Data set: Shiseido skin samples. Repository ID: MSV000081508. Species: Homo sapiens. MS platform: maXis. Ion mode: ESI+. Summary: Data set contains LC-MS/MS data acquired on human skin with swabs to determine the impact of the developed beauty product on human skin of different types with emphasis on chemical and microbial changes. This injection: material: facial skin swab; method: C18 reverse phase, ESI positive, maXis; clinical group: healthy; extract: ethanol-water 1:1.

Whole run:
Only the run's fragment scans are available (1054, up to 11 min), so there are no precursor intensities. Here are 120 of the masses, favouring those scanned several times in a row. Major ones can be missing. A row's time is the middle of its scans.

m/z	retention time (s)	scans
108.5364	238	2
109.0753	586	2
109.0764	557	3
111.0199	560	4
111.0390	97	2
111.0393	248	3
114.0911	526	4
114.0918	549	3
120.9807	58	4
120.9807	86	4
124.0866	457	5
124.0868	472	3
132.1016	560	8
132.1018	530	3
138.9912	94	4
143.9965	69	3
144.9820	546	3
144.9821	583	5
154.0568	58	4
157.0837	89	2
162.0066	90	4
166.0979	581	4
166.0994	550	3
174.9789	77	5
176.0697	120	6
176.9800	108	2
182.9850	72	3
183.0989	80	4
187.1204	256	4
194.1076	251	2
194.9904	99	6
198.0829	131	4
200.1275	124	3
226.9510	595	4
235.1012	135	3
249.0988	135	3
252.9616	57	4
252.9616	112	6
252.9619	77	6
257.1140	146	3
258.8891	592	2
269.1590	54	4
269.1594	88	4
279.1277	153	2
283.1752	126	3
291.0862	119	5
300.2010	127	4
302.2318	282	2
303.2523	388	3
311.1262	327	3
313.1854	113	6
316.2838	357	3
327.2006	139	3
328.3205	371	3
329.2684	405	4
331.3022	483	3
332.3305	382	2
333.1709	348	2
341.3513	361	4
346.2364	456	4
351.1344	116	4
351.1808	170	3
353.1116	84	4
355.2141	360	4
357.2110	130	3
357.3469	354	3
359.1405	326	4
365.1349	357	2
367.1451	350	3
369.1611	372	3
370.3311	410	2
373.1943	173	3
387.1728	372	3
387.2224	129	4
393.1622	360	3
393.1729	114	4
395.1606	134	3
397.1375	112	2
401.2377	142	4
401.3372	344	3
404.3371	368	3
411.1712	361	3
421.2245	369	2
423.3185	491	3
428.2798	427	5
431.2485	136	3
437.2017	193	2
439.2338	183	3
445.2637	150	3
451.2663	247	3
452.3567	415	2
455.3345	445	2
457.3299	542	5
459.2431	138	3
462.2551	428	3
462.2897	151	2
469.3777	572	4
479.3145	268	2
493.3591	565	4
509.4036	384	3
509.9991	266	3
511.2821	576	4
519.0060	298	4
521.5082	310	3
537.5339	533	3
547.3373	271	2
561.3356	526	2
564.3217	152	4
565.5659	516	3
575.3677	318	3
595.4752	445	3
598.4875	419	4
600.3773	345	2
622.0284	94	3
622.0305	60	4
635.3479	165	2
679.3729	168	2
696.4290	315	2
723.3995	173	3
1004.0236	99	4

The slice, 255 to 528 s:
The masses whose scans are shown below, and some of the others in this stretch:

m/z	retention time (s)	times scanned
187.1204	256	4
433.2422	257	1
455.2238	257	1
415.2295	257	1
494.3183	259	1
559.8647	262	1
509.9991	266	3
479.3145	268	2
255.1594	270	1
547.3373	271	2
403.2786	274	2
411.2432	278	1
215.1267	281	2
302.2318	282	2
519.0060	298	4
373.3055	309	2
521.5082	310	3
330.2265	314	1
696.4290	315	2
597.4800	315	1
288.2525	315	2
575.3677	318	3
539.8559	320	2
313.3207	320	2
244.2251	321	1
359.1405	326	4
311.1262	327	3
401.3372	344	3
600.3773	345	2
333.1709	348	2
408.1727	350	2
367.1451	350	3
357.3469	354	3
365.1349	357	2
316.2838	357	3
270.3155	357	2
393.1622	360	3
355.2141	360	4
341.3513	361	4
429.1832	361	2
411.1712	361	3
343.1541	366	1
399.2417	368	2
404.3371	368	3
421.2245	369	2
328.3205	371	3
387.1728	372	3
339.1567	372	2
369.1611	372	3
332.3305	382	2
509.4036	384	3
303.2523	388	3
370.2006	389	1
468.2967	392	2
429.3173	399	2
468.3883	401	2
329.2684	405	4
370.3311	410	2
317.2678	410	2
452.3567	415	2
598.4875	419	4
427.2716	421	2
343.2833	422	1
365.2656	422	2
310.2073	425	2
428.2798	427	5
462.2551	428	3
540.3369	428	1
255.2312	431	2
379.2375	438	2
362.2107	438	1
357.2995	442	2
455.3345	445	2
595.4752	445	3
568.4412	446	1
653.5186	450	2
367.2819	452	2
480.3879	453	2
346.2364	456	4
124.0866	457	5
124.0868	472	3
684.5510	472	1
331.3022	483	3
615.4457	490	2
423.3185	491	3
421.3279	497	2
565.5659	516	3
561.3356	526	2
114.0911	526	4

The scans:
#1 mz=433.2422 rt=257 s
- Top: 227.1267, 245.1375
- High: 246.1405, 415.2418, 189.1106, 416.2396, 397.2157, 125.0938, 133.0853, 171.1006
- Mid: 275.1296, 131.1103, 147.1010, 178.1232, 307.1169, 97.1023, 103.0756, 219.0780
Tentative composition C21H37O9+.
Annotated peaks:
- 245.1375 = C12H21O5+
- 227.1267 = C12H19O4+
- 219.0780 = C16H11O+
- 189.1106 = C9H17O4+
- 171.1006 = C9H15O3+
- 147.1010 = C7H15O3+
- 133.0853 = C6H13O3+
- 103.0756 = C5H11O2+
- 97.1023 = C7H13+

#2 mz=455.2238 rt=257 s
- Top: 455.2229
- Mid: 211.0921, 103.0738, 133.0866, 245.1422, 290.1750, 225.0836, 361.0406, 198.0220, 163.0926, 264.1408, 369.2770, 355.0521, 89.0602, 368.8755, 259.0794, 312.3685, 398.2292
Composition C21H36NaO9+; not identified further. Another ion of the same compound would help confirm this.

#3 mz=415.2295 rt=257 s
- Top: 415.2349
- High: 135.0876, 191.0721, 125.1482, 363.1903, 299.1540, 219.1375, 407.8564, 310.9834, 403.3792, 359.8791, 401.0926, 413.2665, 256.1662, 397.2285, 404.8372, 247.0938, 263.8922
Tentative composition C21H35O8+. Another ion of the same compound would help confirm this. Much of the strong signal is not assigned to this ion.

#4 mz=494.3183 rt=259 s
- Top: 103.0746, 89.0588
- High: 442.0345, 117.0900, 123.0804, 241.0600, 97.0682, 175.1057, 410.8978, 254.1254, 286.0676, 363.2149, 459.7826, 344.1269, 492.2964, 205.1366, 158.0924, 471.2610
Fragments with one fitting formula: 89.0588 C4H9O2+.

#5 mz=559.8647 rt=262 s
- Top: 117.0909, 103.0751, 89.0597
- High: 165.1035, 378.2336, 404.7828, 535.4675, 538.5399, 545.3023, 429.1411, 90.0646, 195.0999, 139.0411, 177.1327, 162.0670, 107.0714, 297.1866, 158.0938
Fragments with one fitting formula: 89.0597 C4H9O2+.

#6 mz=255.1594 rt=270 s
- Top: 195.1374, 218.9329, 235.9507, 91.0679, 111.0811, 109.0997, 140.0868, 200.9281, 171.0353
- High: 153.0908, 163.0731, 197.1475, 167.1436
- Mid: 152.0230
Mass differences fit C2H4O2 to 195.1374, C6H10O4 to 109.0997.

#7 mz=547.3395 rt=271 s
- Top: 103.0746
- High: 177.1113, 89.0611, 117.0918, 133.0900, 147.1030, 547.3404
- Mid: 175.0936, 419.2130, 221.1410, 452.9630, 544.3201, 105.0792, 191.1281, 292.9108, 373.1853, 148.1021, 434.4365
Tentatively dodecaethylene glycol, OCCOCCOCCOCCOCCOCCOCCOCCOCCOCCOCCOCCO (C24H50O13, [M+H]+). A better scan would help confirm this. Estimated probability 0.59.
Chance of each structure for C24H50O13 [M+H]+:
- dodecaethylene glycol, OCCOCCOCCOCCOCCOCCOCCOCCOCCOCCOCCOCCO (59%)
- COCCOCCOCCOCCOCCOCCOCCOCCOCCOCCOCC(O)CO (5%)
- something else (36%)
Annotated peaks:
- 419.2130 = C16H35O12+
- 221.1410 = C10H21O5+
- 191.1281 = C9H19O4+
- 177.1113 = C8H17O4+
- 147.1030 = C7H15O3+
- 117.0918 = C6H13O2+
- 103.0746 = C5H11O2+
- 89.0611 = C4H9O2+

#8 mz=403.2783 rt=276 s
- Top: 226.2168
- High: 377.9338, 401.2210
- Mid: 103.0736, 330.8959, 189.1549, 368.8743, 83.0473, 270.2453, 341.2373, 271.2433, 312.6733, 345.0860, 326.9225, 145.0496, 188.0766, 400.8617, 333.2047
[M+H]+ of C20H38N2O6; a weak lead is CCCCCCCCCCCC(=O)NCCN(CCOCC(=O)O)CC(=O)O or something close to it. A better scan would help confirm this. Estimated probability 0.60.
Annotated peaks:
- 333.2047 = C15H29N2O6+ loss of C5H10
- 270.2453 = C16H32NO2+
- 226.2168 = C14H28NO+
- 145.0496 = C6H9O4+
- 103.0736 = C5H11O2+

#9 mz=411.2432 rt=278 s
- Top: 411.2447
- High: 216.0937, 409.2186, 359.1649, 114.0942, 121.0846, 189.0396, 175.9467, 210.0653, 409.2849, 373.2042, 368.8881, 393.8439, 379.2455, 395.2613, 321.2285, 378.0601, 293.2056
Fragments with one fitting formula: 121.0846 C5H13O3+.

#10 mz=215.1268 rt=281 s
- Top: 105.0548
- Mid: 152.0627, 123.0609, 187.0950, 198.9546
Ranked ion formulas (unconfirmed): C9H20NaO4+, score 0.67; C11H19O4+, score 0.22. The first would be C9H20O4 as [M+Na]+. Under C9H20NaO4+: fragments: 187.0950 C7H16NaO4+, 105.0548 C4H9O3+.

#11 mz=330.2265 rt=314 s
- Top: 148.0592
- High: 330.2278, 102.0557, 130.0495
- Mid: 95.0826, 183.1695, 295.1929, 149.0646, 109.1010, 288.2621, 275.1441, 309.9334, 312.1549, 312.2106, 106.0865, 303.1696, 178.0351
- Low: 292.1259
Ion C17H32NO5+, likely [M+H]+ of C17H31NO5; structure open. Estimated probability 0.90. Likely class: Carboxylic acids and derivatives.
Chance of each structure for C17H31NO5 [M+H]+:
- glutamate dodecanoic acid, CCCCCCCCCCCC(=O)NC(CCC(=O)O)C(=O)O (20%)
- 2-(dodecanoylamino)-4-methoxy-4-oxobutanoic acid, CCCCCCCCCCCC(=O)NC(CC(=O)OC)C(=O)O (12%)
- 3-(dodecanoylamino)-4-methoxy-4-oxobutanoic acid, CCCCCCCCCCCC(=O)NC(CC(=O)O)C(=O)OC (7%)
- something else (61%)
Annotated peaks:
- 330.2278 = C17H32NO5+ precursor
- 295.1929 = C17H27O4+ loss of H2O + NH3
- 148.0592 = C5H10NO4+
- 130.0495 = C5H8NO3+
- 109.1010 = C8H13+
- 106.0865 = C4H12NO2+
- 102.0557 = C4H8NO2+

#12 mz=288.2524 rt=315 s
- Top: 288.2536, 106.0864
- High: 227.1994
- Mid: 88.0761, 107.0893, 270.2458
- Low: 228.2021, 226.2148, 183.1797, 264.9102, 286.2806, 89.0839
Lauryl diethanolamide, CCCCCCCCCCCC(=O)N(CCO)CCO or a close isomer (C16H33NO3, [M+H]+). Estimated probability 0.96. Likely class: Fatty Acyls.
Chance of each structure for C16H33NO3 [M+H]+:
- Lauryl diethanolamide, CCCCCCCCCCCC(=O)N(CCO)CCO (15%)
- something else (85%)
Annotated peaks:
- 288.2536 = C16H34NO3+ precursor
- 270.2458 = C16H32NO2+ loss of H2O
- 227.1994 = C14H27O2+ loss of C2H7NO
- 106.0864 = C4H12NO2+
- 88.0761 = C4H10NO+

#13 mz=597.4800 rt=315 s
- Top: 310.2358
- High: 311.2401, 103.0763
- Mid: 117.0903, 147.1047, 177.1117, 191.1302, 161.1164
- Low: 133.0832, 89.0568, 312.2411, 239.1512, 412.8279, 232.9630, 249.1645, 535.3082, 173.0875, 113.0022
Appears at about the same time as scan 12, and together they fit one molecule, C16H33NO3, as [M+H]+ there and [2M+Na]+ here. Lauryl diethanolamide, CCCCCCCCCCCC(=O)N(CCO)CCO or a close isomer (C16H33NO3, [2M+Na]+). Estimated probability 0.92. Likely class: Fatty Acyls. Another ion of the same compound would help confirm this.
Annotated peaks:
- 161.1164 = C8H17O3+
- 117.0903 = C6H13O2+
- 103.0763 = C5H11O2+

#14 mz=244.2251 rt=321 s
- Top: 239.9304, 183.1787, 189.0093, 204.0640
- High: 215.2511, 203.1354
Composition C14H30NO2+; not identified further. A better scan would help confirm this.

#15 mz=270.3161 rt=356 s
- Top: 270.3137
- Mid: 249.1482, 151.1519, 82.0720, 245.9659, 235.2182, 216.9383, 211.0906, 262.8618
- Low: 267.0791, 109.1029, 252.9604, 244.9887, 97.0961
Tentative composition C18H40N+. A better scan would help confirm this.

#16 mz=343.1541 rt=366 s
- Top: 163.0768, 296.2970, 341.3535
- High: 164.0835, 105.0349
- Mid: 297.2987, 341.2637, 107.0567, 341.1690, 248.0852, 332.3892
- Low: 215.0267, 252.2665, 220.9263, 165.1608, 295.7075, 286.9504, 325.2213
Di(propylene glycol) dibenzoate, CC(COCC(C)OC(=O)c1ccccc1)OC(=O)c1ccccc1 or a close isomer (C20H22O5, [M+H]+). Estimated probability 0.90. Likely class: Benzene and substituted derivatives.
Chance of each structure for C20H22O5 [M+H]+:
- Di(propylene glycol) dibenzoate, CC(COCC(C)OC(=O)c1ccccc1)OC(=O)c1ccccc1 (43%)
- 2-(2-benzoyloxypropoxy)propyl benzoate, CC(COC(=O)c1ccccc1)OCC(C)OC(=O)c1ccccc1 (17%)
- 2-(1-benzoyloxypropan-2-yloxy)propyl benzoate, CC(COC(=O)c1ccccc1)OC(C)COC(=O)c1ccccc1 (10%)
- 3-(3-benzoyloxypropoxy)propyl benzoate, O=C(OCCCOCCCOC(=O)c1ccccc1)c1ccccc1 (7%)
- something else (23%)
Annotated peaks:
- 163.0768 = C10H11O2+
- 105.0349 = C7H5O+

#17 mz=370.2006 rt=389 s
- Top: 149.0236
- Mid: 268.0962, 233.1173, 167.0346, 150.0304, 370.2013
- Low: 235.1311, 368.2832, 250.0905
Composition C22H28NO4+; not identified further. Estimated probability 0.98. Likely class: Benzene and substituted derivatives.
Annotated peaks:
- 370.2013 = C22H28NO4+ precursor
- 268.0962 = C16H14NO3+
- 233.1173 = C14H17O3+
- 167.0346 = C8H7O4+
- 149.0236 = C8H5O3+

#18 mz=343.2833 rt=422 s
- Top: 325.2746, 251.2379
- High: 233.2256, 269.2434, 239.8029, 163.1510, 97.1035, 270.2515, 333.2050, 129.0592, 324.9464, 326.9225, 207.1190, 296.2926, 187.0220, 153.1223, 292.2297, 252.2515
Probably MG 17:1, C20H38O4, as [M+H]+. Much of the strong signal is not assigned to this ion.

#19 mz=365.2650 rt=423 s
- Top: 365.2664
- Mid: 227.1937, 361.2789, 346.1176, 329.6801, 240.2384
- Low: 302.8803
Comes out with scan 18, and together they fit one molecule, C20H38O4, as [M+H]+ there and [M+Na]+ here. That would make the ion C20H38NaO4+.

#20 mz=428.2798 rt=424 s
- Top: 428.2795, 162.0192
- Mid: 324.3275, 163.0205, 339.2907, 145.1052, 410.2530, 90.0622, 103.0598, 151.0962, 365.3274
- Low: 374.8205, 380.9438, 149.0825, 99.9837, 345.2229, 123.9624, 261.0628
Tentative composition C21H43NNaO4S+.

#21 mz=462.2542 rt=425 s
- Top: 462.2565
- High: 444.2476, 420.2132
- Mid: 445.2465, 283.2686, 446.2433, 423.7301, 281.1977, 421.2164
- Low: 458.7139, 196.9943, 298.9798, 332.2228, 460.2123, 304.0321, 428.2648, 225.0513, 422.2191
Ranked ion formulas (unconfirmed): C20H42NNaO7P+, score 0.13.

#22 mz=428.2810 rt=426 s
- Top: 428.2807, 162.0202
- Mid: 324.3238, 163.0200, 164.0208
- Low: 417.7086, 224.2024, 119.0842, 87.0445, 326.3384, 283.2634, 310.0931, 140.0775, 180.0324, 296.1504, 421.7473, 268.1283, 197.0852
Tentative composition C21H43NNaO4S+. Estimated probability 0.70.
Chance of each structure for C21H43NO4S [M+Na]+:
- 2-[methyl(octadecanoyl)amino]ethanesulfonic acid, CCCCCCCCCCCCCCCCCC(=O)N(C)CCS(=O)(=O)O (51%)
- something else (49%)
Annotated peaks:
- 428.2807 = C21H43NNaO4S+ precursor
- 324.3238 = C21H42NO+

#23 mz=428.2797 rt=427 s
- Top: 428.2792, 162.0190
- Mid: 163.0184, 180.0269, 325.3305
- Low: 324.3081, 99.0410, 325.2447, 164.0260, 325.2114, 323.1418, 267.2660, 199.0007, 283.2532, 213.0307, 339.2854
Tentative composition C21H43NNaO4S+. Another ion of the same compound would help confirm this.

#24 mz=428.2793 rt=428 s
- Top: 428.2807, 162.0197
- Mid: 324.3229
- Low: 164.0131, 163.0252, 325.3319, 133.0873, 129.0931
[M+Na]+ of C21H43NO4S; a weak lead is 2-[methyl(octadecanoyl)amino]ethanesulfonic acid, CCCCCCCCCCCCCCCCCC(=O)N(C)CCS(=O)(=O)O or something close to it. Estimated probability 0.50.
Annotated peaks:
- 428.2807 = C21H43NNaO4S+ precursor
- 324.3229 = C21H42NO+

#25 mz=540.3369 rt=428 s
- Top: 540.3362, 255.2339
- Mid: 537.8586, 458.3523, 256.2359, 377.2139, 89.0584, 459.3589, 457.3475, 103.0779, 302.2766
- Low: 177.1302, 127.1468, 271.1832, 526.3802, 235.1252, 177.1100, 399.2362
Fragments with one fitting formula: 127.1468 C9H19+, 89.0584 C4H9O2+.

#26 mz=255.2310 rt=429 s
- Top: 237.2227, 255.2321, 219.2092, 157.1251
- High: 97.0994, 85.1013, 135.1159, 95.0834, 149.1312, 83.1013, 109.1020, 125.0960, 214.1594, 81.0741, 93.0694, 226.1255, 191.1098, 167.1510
Ion C16H31O2+, likely [M+H]+ of C16H30O2; structure open.

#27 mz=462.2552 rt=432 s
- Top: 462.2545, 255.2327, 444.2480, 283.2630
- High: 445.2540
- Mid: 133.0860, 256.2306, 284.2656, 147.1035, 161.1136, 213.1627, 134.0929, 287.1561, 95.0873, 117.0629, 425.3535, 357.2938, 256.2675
Mass differences fit H2O to 444.2480. Fragments with one fitting formula: 95.0873 C7H11+.

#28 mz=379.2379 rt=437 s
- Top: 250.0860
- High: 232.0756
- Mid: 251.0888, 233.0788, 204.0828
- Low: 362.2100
Level 3: C24H27NO2 | [M+NH4]+ | Octocrylene or isomer | CCCCC(CC)COC(=O)C(C#N)=C(c1ccccc1)c1ccccc1. Belongs to Benzenoids > Benzene and substituted derivatives.
Annotated peaks:
- 250.0860 = C16H12NO2+
- 204.0828 = C15H10N+

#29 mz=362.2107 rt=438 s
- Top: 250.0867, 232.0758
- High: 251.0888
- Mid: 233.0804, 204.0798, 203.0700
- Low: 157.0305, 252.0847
Comes out with scan 28, and together they fit one molecule, C24H27NO2, as [M+NH4]+ there and [M+H]+ here. That would make the ion C24H28NO2+.
Annotated peaks:
- 250.0867 = C16H12NO2+
- 232.0758 = C16H10NO+
- 204.0798 = C15H10N+

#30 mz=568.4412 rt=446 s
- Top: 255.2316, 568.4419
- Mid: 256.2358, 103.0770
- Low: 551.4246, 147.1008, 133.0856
Ion C29H62NO9+, likely [M+NH4]+ of C29H58O9; structure open. Estimated probability 0.97.
Chance of each structure for C29H58O9 [M+NH4]+:
- CCCCCCCCCCCCCC(=O)OCCOCCOCCOCCOCCOCCOCCOC (in silico) (21%)
- something else (79%)
Annotated peaks:
- 568.4419 = C29H62NO9+ precursor
- 255.2316 = C16H31O2+
- 103.0770 = C5H11O2+

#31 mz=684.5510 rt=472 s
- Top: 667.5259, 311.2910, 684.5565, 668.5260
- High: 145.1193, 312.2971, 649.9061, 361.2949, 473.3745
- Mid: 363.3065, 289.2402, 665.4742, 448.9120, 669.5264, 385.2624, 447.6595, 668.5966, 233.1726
Ranked ion formulas (unconfirmed): C38H74N3O7+, score 0.25. Mass differences fit NH3 to 667.5259.

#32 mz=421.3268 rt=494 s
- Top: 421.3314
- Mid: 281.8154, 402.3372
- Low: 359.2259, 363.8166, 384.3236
Tentative composition C24H46NaO4+. Another ion of the same compound would help confirm this.

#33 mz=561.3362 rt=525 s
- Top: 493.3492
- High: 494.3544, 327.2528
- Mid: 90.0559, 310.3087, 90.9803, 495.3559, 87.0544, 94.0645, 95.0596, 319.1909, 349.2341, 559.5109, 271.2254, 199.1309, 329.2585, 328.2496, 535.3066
Fragments with one fitting formula: 90.0559 C3H8NO2+, 87.0544 C3H7N2O+.

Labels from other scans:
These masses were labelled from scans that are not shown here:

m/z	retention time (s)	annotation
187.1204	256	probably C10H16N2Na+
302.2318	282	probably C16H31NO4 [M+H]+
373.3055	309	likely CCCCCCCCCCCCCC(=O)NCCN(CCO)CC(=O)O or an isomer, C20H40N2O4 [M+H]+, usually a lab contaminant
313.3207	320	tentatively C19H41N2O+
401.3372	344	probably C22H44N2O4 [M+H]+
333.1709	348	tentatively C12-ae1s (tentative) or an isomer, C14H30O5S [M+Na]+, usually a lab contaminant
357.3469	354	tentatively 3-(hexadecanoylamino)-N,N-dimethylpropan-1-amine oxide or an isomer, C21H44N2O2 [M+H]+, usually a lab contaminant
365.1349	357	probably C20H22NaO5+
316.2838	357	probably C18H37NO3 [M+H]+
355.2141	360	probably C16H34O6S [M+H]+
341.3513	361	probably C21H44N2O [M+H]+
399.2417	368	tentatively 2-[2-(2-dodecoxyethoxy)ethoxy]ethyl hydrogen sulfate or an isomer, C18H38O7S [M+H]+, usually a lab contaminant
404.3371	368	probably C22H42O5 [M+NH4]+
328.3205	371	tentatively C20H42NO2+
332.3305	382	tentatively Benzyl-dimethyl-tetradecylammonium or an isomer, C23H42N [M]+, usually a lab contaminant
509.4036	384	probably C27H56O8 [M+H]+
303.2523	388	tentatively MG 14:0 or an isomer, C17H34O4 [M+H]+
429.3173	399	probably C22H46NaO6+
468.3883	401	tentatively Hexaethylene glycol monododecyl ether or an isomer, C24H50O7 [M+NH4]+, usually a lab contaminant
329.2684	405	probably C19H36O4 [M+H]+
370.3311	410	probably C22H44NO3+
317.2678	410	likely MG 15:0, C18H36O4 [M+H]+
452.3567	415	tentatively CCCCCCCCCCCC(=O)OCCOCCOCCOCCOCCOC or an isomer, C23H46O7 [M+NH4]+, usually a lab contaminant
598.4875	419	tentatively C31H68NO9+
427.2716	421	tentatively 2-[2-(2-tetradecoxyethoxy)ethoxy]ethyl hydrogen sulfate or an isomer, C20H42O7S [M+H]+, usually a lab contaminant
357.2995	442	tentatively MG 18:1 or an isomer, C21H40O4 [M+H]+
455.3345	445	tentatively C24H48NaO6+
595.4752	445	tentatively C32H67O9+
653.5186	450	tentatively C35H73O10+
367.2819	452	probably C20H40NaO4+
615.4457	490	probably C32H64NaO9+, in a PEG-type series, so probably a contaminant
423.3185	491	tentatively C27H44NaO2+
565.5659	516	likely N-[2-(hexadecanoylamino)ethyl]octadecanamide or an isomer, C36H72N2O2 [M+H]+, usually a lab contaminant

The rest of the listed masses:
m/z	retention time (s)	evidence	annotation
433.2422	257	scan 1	tentatively C21H37O9+
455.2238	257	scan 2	probably C21H36NaO9+
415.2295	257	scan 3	tentatively C21H35O8+ (the spectrum may be mixed)
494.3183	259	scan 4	unassigned
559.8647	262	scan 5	unassigned
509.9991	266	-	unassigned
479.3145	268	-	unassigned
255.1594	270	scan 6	unassigned
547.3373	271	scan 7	tentatively dodecaethylene glycol, C24H50O13 [M+H]+, usually a lab contaminant
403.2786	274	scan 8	tentatively CCCCCCCCCCCC(=O)NCCN(CCOCC(=O)O)CC(=O)O or an isomer, C20H38N2O6 [M+H]+, usually a lab contaminant
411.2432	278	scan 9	unassigned
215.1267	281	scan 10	unassigned
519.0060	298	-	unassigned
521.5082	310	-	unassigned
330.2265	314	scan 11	probably C17H31NO5 [M+H]+
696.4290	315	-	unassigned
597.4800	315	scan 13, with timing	probably [2M+Na]+ of the molecule that gives 288.2525 (Lauryl diethanolamide or an isomer), usually a lab contaminant
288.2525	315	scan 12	Lauryl diethanolamide or an isomer, C16H33NO3 [M+H]+, usually a lab contaminant
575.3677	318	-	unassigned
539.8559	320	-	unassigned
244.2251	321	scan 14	probably C14H30NO2+
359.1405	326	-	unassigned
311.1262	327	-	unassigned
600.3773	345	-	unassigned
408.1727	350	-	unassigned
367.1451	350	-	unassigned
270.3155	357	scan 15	tentatively C18H40N+
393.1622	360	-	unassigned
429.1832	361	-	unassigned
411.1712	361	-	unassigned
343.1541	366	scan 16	Di(propylene glycol) dibenzoate or an isomer, C20H22O5 [M+H]+, usually a lab contaminant
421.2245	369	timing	probably [M+Na]+ of the molecule that gives 399.2417 (C18H38O7S), usually a lab contaminant
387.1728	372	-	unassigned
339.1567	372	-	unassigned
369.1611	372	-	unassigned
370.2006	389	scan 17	C22H28NO4+
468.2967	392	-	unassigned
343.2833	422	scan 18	likely MG 17:1, C20H38O4 [M+H]+ (the spectrum may be mixed)
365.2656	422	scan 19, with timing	probably [M+Na]+ of the molecule that gives 343.2833 (likely MG 17:1)
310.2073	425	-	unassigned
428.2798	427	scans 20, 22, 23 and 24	tentatively 2-[methyl(octadecanoyl)amino]ethanesulfonic acid or an isomer, C21H43NO4S [M+Na]+
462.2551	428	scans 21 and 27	unassigned
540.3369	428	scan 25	unassigned
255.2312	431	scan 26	probably C16H30O2 [M+H]+
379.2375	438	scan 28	tentatively Octocrylene or an isomer, C24H27NO2 [M+NH4]+, usually a lab contaminant
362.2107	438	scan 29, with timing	probably [M+H]+ of the molecule that gives 379.2375 (tentatively Octocrylene or an isomer), usually a lab contaminant
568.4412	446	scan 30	probably C29H58O9 [M+NH4]+
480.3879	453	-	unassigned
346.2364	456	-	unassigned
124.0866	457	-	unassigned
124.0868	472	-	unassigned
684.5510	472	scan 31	unassigned
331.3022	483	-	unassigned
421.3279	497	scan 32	tentatively C24H46NaO4+
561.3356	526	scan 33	unassigned
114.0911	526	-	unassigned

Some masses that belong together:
- At 315 s, 2 masses probably come from one molecule, Lauryl diethanolamide or an isomer (C16H33NO3), usually a lab contaminant: 288.2525 [M+H]+ and 597.4800 [2M+Na]+.
- At 368 s, 2 masses probably come from one molecule, tentatively 2-[2-(2-dodecoxyethoxy)ethoxy]ethyl hydrogen sulfate or an isomer (C18H38O7S), usually a lab contaminant: 399.2417 [M+H]+ and 421.2245 [M+Na]+.
- At 422 s, 2 masses probably come from one molecule, likely MG 17:1 (C20H38O4): 343.2833 [M+H]+ and 365.2656 [M+Na]+.
- At 438 s, 2 masses probably come from one molecule, tentatively Octocrylene or an isomer (C24H27NO2), usually a lab contaminant: 379.2375 [M+NH4]+ and 362.2107 [M+H]+.